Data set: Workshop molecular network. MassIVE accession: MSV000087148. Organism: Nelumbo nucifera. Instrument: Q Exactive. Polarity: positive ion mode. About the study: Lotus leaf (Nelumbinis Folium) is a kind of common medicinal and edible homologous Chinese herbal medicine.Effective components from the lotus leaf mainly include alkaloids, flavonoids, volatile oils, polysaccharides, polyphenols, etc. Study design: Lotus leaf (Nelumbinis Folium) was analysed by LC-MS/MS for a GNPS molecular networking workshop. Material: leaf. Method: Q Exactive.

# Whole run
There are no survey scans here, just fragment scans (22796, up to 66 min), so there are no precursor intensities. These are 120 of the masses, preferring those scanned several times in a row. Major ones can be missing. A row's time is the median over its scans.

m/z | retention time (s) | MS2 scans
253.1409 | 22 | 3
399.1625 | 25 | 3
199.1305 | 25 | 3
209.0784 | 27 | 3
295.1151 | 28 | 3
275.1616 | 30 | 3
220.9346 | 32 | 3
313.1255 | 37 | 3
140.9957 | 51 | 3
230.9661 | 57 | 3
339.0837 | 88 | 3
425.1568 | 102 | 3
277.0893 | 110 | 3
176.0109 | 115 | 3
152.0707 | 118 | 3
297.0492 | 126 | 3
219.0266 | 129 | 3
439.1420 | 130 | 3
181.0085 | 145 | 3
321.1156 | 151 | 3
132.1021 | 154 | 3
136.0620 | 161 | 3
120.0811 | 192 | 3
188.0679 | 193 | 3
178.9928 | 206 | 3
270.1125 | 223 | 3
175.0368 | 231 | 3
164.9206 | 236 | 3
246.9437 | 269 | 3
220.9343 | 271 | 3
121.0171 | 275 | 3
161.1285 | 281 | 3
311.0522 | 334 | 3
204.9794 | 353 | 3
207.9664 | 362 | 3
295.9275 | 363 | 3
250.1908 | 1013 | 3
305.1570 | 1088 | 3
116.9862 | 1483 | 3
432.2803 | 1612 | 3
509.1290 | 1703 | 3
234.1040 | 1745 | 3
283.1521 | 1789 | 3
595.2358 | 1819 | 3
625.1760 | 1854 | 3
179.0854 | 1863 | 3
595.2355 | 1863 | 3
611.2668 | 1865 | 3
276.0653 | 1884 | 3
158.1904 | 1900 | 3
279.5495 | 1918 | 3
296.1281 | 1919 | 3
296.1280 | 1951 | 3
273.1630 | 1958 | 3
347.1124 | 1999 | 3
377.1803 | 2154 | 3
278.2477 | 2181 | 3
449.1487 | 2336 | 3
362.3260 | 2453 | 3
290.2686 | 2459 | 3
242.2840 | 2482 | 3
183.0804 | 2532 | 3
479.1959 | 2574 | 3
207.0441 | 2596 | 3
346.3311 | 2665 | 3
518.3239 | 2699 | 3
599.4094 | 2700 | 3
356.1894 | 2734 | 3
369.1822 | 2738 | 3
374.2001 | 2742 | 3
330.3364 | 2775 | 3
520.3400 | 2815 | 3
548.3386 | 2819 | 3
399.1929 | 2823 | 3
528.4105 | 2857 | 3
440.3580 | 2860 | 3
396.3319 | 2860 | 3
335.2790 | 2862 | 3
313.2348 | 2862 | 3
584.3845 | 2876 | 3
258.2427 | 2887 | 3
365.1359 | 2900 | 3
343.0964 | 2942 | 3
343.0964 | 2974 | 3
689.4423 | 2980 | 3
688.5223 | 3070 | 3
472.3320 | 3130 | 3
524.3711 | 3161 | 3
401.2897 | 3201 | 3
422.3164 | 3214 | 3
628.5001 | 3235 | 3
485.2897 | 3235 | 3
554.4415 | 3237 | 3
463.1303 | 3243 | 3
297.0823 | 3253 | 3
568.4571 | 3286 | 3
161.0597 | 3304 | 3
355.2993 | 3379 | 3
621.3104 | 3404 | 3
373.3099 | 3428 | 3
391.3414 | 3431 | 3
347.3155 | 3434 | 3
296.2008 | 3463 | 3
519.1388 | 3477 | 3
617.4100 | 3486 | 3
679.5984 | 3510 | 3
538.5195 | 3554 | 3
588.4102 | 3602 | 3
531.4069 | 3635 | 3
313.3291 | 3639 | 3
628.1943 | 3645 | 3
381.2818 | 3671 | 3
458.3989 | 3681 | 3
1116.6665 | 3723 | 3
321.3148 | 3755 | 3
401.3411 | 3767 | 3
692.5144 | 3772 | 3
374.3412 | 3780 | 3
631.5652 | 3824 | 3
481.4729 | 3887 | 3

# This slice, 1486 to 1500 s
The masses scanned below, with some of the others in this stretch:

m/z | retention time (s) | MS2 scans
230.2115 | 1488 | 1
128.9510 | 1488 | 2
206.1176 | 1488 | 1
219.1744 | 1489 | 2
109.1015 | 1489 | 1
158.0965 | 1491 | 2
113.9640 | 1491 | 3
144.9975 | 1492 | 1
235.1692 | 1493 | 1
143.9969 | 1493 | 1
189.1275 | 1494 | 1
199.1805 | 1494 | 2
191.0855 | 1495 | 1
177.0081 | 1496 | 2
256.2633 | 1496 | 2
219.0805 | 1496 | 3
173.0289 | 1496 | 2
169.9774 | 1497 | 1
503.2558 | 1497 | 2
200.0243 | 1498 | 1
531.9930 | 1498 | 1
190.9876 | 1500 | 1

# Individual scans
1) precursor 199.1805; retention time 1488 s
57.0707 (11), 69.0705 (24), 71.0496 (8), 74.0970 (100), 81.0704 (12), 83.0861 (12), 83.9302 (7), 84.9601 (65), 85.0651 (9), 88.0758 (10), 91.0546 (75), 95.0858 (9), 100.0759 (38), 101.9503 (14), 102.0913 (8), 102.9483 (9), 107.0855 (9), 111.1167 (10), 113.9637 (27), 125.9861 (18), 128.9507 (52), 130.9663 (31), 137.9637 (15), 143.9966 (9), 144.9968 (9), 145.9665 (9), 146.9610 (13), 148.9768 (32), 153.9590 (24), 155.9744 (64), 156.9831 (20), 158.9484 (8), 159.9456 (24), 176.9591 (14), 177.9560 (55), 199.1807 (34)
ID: Best ion formula, uncertain: C11H23N2O+. This spectrum alone may not be enough to confirm it. Some main peaks are unassigned, so the spectrum may be mixed.

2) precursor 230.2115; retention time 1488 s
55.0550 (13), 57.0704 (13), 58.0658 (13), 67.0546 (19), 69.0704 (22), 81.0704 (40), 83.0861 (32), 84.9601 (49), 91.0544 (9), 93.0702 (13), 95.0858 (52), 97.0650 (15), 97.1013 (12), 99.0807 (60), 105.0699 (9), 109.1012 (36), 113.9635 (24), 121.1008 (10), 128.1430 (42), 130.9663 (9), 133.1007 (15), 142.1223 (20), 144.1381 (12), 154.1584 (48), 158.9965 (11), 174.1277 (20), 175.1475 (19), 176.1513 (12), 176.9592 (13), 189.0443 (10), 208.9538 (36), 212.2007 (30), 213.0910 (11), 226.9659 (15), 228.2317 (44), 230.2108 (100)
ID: Ion formula C13H28NO2+; adduct and structure open. (p = 0.93).
Peaks:
  230.2108: C13H28NO2+ precursor
  212.2007: C13H26NO+ (loss of H2O)
  154.1584: C10H20N+ (loss of C3H8O2)
  121.1008: C9H13+
  109.1012: C8H13+
  105.0699: C8H9+
  99.0807: C6H11O+
  97.1013: C7H13+
  97.0650: C6H9O+
  95.0858: C7H11+
  93.0702: C7H9+
  91.0544: C7H7+
  83.0861: C6H11+
  81.0704: C6H9+
  69.0704: C5H9+
  67.0546: C5H7+
  57.0704: C4H9+
  55.0550: C4H7+

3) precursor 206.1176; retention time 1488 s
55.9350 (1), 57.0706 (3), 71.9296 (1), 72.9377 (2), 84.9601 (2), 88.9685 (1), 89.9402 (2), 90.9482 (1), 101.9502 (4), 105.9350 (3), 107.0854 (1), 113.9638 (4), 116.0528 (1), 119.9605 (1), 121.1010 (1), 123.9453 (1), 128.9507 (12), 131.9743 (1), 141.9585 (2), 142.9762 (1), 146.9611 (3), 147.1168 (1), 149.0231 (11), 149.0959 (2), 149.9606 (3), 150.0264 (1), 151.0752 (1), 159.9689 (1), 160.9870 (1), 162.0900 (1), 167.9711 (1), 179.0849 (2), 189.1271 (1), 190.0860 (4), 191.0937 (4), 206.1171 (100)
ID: Best ion formula, uncertain: C12H16NO2+.

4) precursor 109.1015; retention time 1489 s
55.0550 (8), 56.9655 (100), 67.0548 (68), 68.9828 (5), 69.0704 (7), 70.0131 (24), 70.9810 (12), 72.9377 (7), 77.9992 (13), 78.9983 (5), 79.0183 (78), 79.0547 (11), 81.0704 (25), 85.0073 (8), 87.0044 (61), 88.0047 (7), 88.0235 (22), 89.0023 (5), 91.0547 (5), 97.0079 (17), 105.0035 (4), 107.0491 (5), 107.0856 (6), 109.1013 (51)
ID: Ion formula C8H13+; adduct and structure open. May be an in-source fragment. Some main peaks are unassigned, so the spectrum may be mixed.

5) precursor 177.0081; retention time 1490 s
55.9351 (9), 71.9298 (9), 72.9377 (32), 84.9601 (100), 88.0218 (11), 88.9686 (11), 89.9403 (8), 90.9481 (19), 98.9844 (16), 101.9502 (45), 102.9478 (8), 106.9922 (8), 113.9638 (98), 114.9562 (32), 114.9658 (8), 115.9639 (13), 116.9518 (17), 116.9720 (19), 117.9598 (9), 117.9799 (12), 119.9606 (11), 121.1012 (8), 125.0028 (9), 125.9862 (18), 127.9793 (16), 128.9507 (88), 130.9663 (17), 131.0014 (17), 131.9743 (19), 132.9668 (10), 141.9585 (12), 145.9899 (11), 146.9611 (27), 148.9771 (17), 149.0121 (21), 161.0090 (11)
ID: Likely inorganic or metal-containing ion. (p = 0.80)

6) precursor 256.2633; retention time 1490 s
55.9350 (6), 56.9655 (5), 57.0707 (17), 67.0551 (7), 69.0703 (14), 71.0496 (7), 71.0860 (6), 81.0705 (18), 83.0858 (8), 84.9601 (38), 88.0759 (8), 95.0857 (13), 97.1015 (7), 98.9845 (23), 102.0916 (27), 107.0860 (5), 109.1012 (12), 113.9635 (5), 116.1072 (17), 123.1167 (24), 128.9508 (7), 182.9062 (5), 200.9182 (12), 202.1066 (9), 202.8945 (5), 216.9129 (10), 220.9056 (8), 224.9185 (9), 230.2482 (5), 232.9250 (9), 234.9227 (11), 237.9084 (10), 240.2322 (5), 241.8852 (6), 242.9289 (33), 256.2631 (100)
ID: Ion formula C16H34NO+; adduct and structure open.

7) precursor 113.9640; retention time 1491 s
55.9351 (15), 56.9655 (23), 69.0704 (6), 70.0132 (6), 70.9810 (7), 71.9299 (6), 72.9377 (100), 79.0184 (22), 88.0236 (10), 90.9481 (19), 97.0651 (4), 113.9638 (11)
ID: Likely iron adduct ion: FeC2H4NO+. (p = 0.97)

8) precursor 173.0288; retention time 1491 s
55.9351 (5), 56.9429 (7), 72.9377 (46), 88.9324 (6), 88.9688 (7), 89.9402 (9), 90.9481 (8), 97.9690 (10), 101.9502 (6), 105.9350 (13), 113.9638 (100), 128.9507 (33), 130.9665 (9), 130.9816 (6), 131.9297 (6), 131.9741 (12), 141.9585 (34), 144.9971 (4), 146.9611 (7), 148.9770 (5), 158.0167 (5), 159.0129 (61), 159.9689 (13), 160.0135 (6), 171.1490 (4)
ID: Likely inorganic or metal-containing ion. (p = 0.80)

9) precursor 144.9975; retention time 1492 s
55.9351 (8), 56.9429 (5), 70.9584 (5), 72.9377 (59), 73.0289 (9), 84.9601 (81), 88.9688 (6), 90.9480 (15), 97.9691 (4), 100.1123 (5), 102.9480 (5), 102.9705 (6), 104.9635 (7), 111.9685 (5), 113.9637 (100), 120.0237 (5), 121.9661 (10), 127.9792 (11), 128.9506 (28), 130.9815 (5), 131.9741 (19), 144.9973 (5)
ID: Likely inorganic or metal-containing ion. (p = 0.80)

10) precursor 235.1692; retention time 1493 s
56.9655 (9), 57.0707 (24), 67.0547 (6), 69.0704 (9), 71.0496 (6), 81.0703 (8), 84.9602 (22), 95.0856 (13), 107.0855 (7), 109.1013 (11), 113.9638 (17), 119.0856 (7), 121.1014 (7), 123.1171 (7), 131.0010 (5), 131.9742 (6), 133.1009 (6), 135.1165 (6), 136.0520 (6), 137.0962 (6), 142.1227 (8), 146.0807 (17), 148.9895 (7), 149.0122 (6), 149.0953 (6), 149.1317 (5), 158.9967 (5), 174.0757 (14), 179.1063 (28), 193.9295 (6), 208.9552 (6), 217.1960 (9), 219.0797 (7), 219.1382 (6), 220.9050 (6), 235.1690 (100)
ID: Ion formula C15H23O2+; adduct and structure open. (p = 0.99).
Peaks:
  235.1690: C15H23O2+ precursor
  219.1382: C14H19O2+ (loss of CH4)
  179.1063: C11H15O2+ (loss of C4H8)
  149.1317: C11H17+ (loss of C4H6O2)
  149.0953: C10H13O+ (loss of C5H10O)
  137.0962: C9H13O+ (loss of C6H10O)
  136.0520: C8H8O2+•
  135.1165: C10H15+
  133.1009: C10H13+
  123.1171: C9H15+
  121.1014: C9H13+
  119.0856: C9H11+
  109.1013: C8H13+
  107.0855: C8H11+
  95.0856: C7H11+
  81.0703: C6H9+
  71.0496: C4H7O+
  69.0704: C5H9+
  67.0547: C5H7+
  57.0707: C4H9+

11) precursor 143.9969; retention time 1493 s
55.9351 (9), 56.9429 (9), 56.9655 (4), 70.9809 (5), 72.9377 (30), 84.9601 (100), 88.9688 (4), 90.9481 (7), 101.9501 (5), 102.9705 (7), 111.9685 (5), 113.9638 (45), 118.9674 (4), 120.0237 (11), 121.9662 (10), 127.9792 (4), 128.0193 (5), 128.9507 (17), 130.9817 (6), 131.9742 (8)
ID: Likely inorganic or metal-containing ion. (p = 0.80)

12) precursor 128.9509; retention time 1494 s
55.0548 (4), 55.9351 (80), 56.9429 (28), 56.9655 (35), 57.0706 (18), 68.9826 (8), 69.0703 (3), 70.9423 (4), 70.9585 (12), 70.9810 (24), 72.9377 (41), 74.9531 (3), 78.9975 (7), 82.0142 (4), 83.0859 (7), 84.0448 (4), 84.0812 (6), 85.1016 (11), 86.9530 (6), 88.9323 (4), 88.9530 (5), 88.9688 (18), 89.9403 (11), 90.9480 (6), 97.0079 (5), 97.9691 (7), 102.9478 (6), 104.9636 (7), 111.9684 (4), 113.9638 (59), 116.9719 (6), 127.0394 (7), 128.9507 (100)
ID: Likely inorganic or metal-containing ion. (p = 0.80)

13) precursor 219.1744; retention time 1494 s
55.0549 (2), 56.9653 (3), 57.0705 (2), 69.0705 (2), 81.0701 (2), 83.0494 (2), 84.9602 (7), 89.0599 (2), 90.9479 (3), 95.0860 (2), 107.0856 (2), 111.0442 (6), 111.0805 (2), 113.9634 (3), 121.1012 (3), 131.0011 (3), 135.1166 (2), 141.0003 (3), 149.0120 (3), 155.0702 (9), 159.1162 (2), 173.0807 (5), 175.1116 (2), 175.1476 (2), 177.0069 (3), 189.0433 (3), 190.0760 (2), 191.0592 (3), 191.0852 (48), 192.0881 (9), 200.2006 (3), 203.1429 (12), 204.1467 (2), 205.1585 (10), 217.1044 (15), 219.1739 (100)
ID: Best ion formula, uncertain: C15H23O+.

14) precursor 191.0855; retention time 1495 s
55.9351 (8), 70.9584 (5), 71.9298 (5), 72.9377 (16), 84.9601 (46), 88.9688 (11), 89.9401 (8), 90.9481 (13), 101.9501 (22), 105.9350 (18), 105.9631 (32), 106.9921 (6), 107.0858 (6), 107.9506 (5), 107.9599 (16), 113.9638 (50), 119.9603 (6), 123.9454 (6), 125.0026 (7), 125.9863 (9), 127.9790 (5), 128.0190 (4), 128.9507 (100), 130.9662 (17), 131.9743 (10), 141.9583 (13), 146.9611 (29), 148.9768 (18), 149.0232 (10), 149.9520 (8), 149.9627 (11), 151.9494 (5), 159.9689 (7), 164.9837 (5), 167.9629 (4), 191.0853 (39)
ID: Best ion formula, uncertain: C15H11+. May be an in-source fragment. Some main peaks are unassigned, so the spectrum may be mixed.

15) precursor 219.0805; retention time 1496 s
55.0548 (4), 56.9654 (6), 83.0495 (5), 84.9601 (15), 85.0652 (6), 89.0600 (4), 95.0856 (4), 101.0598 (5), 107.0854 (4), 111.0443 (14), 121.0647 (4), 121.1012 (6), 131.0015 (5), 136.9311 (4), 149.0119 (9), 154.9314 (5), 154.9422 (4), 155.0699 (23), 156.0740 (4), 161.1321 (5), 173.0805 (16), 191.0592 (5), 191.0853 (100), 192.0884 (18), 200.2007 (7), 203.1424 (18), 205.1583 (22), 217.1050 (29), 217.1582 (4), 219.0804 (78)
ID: C16H11O+; most likely C16H10O as [M+H]+. No structure assigned.

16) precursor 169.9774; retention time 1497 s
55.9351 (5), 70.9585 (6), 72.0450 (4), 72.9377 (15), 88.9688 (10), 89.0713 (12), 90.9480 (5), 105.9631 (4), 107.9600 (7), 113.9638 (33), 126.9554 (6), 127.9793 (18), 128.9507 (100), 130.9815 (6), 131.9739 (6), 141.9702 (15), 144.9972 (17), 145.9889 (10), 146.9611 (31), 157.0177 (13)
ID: Likely inorganic or metal-containing ion. (p = 0.80)

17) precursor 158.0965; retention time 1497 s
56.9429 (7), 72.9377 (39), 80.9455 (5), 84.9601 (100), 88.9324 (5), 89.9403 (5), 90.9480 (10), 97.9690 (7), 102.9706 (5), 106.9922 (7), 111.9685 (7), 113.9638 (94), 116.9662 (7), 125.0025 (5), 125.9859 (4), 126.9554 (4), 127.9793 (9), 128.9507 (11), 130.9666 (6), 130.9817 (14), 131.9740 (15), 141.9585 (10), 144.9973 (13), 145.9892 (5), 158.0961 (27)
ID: Likely inorganic or metal-containing ion. (p = 0.80)

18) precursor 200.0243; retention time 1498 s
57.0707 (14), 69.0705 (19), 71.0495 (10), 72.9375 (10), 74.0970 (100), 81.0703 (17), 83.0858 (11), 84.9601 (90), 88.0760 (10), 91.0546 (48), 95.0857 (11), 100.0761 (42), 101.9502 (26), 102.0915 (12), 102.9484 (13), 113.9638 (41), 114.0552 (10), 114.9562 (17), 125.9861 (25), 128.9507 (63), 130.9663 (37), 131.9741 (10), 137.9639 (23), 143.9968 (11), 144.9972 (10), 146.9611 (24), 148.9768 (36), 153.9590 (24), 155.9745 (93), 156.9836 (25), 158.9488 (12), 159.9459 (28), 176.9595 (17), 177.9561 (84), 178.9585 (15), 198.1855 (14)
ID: Likely inorganic or metal-containing ion. (p = 0.80)

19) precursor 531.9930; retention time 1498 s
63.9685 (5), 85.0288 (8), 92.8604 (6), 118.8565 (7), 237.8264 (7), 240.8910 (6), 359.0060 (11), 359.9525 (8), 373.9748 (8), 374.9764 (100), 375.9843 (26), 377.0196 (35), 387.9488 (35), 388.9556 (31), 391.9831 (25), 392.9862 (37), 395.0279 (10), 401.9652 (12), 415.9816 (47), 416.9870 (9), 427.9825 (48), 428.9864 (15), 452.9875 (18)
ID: Likely inorganic or metal-containing ion. (p = 0.80)

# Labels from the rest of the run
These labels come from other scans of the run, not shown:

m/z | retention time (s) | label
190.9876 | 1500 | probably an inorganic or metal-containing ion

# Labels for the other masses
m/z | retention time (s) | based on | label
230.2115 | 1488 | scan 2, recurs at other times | C13H28NO2+ (perhaps background, or a peak's tail)
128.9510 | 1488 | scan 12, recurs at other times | probably an inorganic or metal-containing ion (perhaps background, or a peak's tail)
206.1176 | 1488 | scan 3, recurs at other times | tentatively C12H16NO2+ (perhaps background, or a peak's tail)
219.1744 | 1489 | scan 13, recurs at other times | tentatively C15H23O+ (perhaps background, or a peak's tail)
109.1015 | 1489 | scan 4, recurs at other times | probably C8H13+ (the spectrum may be mixed) (perhaps background, or a peak's tail)
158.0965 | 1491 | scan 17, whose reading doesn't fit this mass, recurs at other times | unknown (perhaps background, or a peak's tail)
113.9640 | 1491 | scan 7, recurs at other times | probably an iron adduct ion (perhaps background, or a peak's tail)
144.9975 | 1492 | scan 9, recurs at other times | probably an inorganic or metal-containing ion (perhaps background, or a peak's tail)
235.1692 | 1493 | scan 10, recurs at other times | C15H23O2+ (perhaps background, or a peak's tail)
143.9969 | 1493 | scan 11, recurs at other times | probably an inorganic or metal-containing ion (perhaps background, or a peak's tail)
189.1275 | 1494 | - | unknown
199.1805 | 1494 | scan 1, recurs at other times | tentatively C11H23N2O+ (the spectrum may be mixed) (perhaps background, or a peak's tail)
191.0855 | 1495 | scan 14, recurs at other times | tentatively C15H11+ (the spectrum may be mixed) (perhaps background, or a peak's tail)
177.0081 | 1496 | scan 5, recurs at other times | probably an inorganic or metal-containing ion (perhaps background, or a peak's tail)
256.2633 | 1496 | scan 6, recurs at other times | probably C16H34NO+ (perhaps background, or a peak's tail)
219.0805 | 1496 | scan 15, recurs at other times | probably C16H10O [M+H]+ (perhaps background, or a peak's tail)
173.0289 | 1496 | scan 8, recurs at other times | probably an inorganic or metal-containing ion (perhaps background, or a peak's tail)
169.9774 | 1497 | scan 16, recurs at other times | probably an inorganic or metal-containing ion (perhaps background, or a peak's tail)
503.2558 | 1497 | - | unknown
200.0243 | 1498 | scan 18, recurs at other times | probably an inorganic or metal-containing ion (perhaps background, or a peak's tail)
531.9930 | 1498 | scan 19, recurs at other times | probably an inorganic or metal-containing ion (perhaps background, or a peak's tail)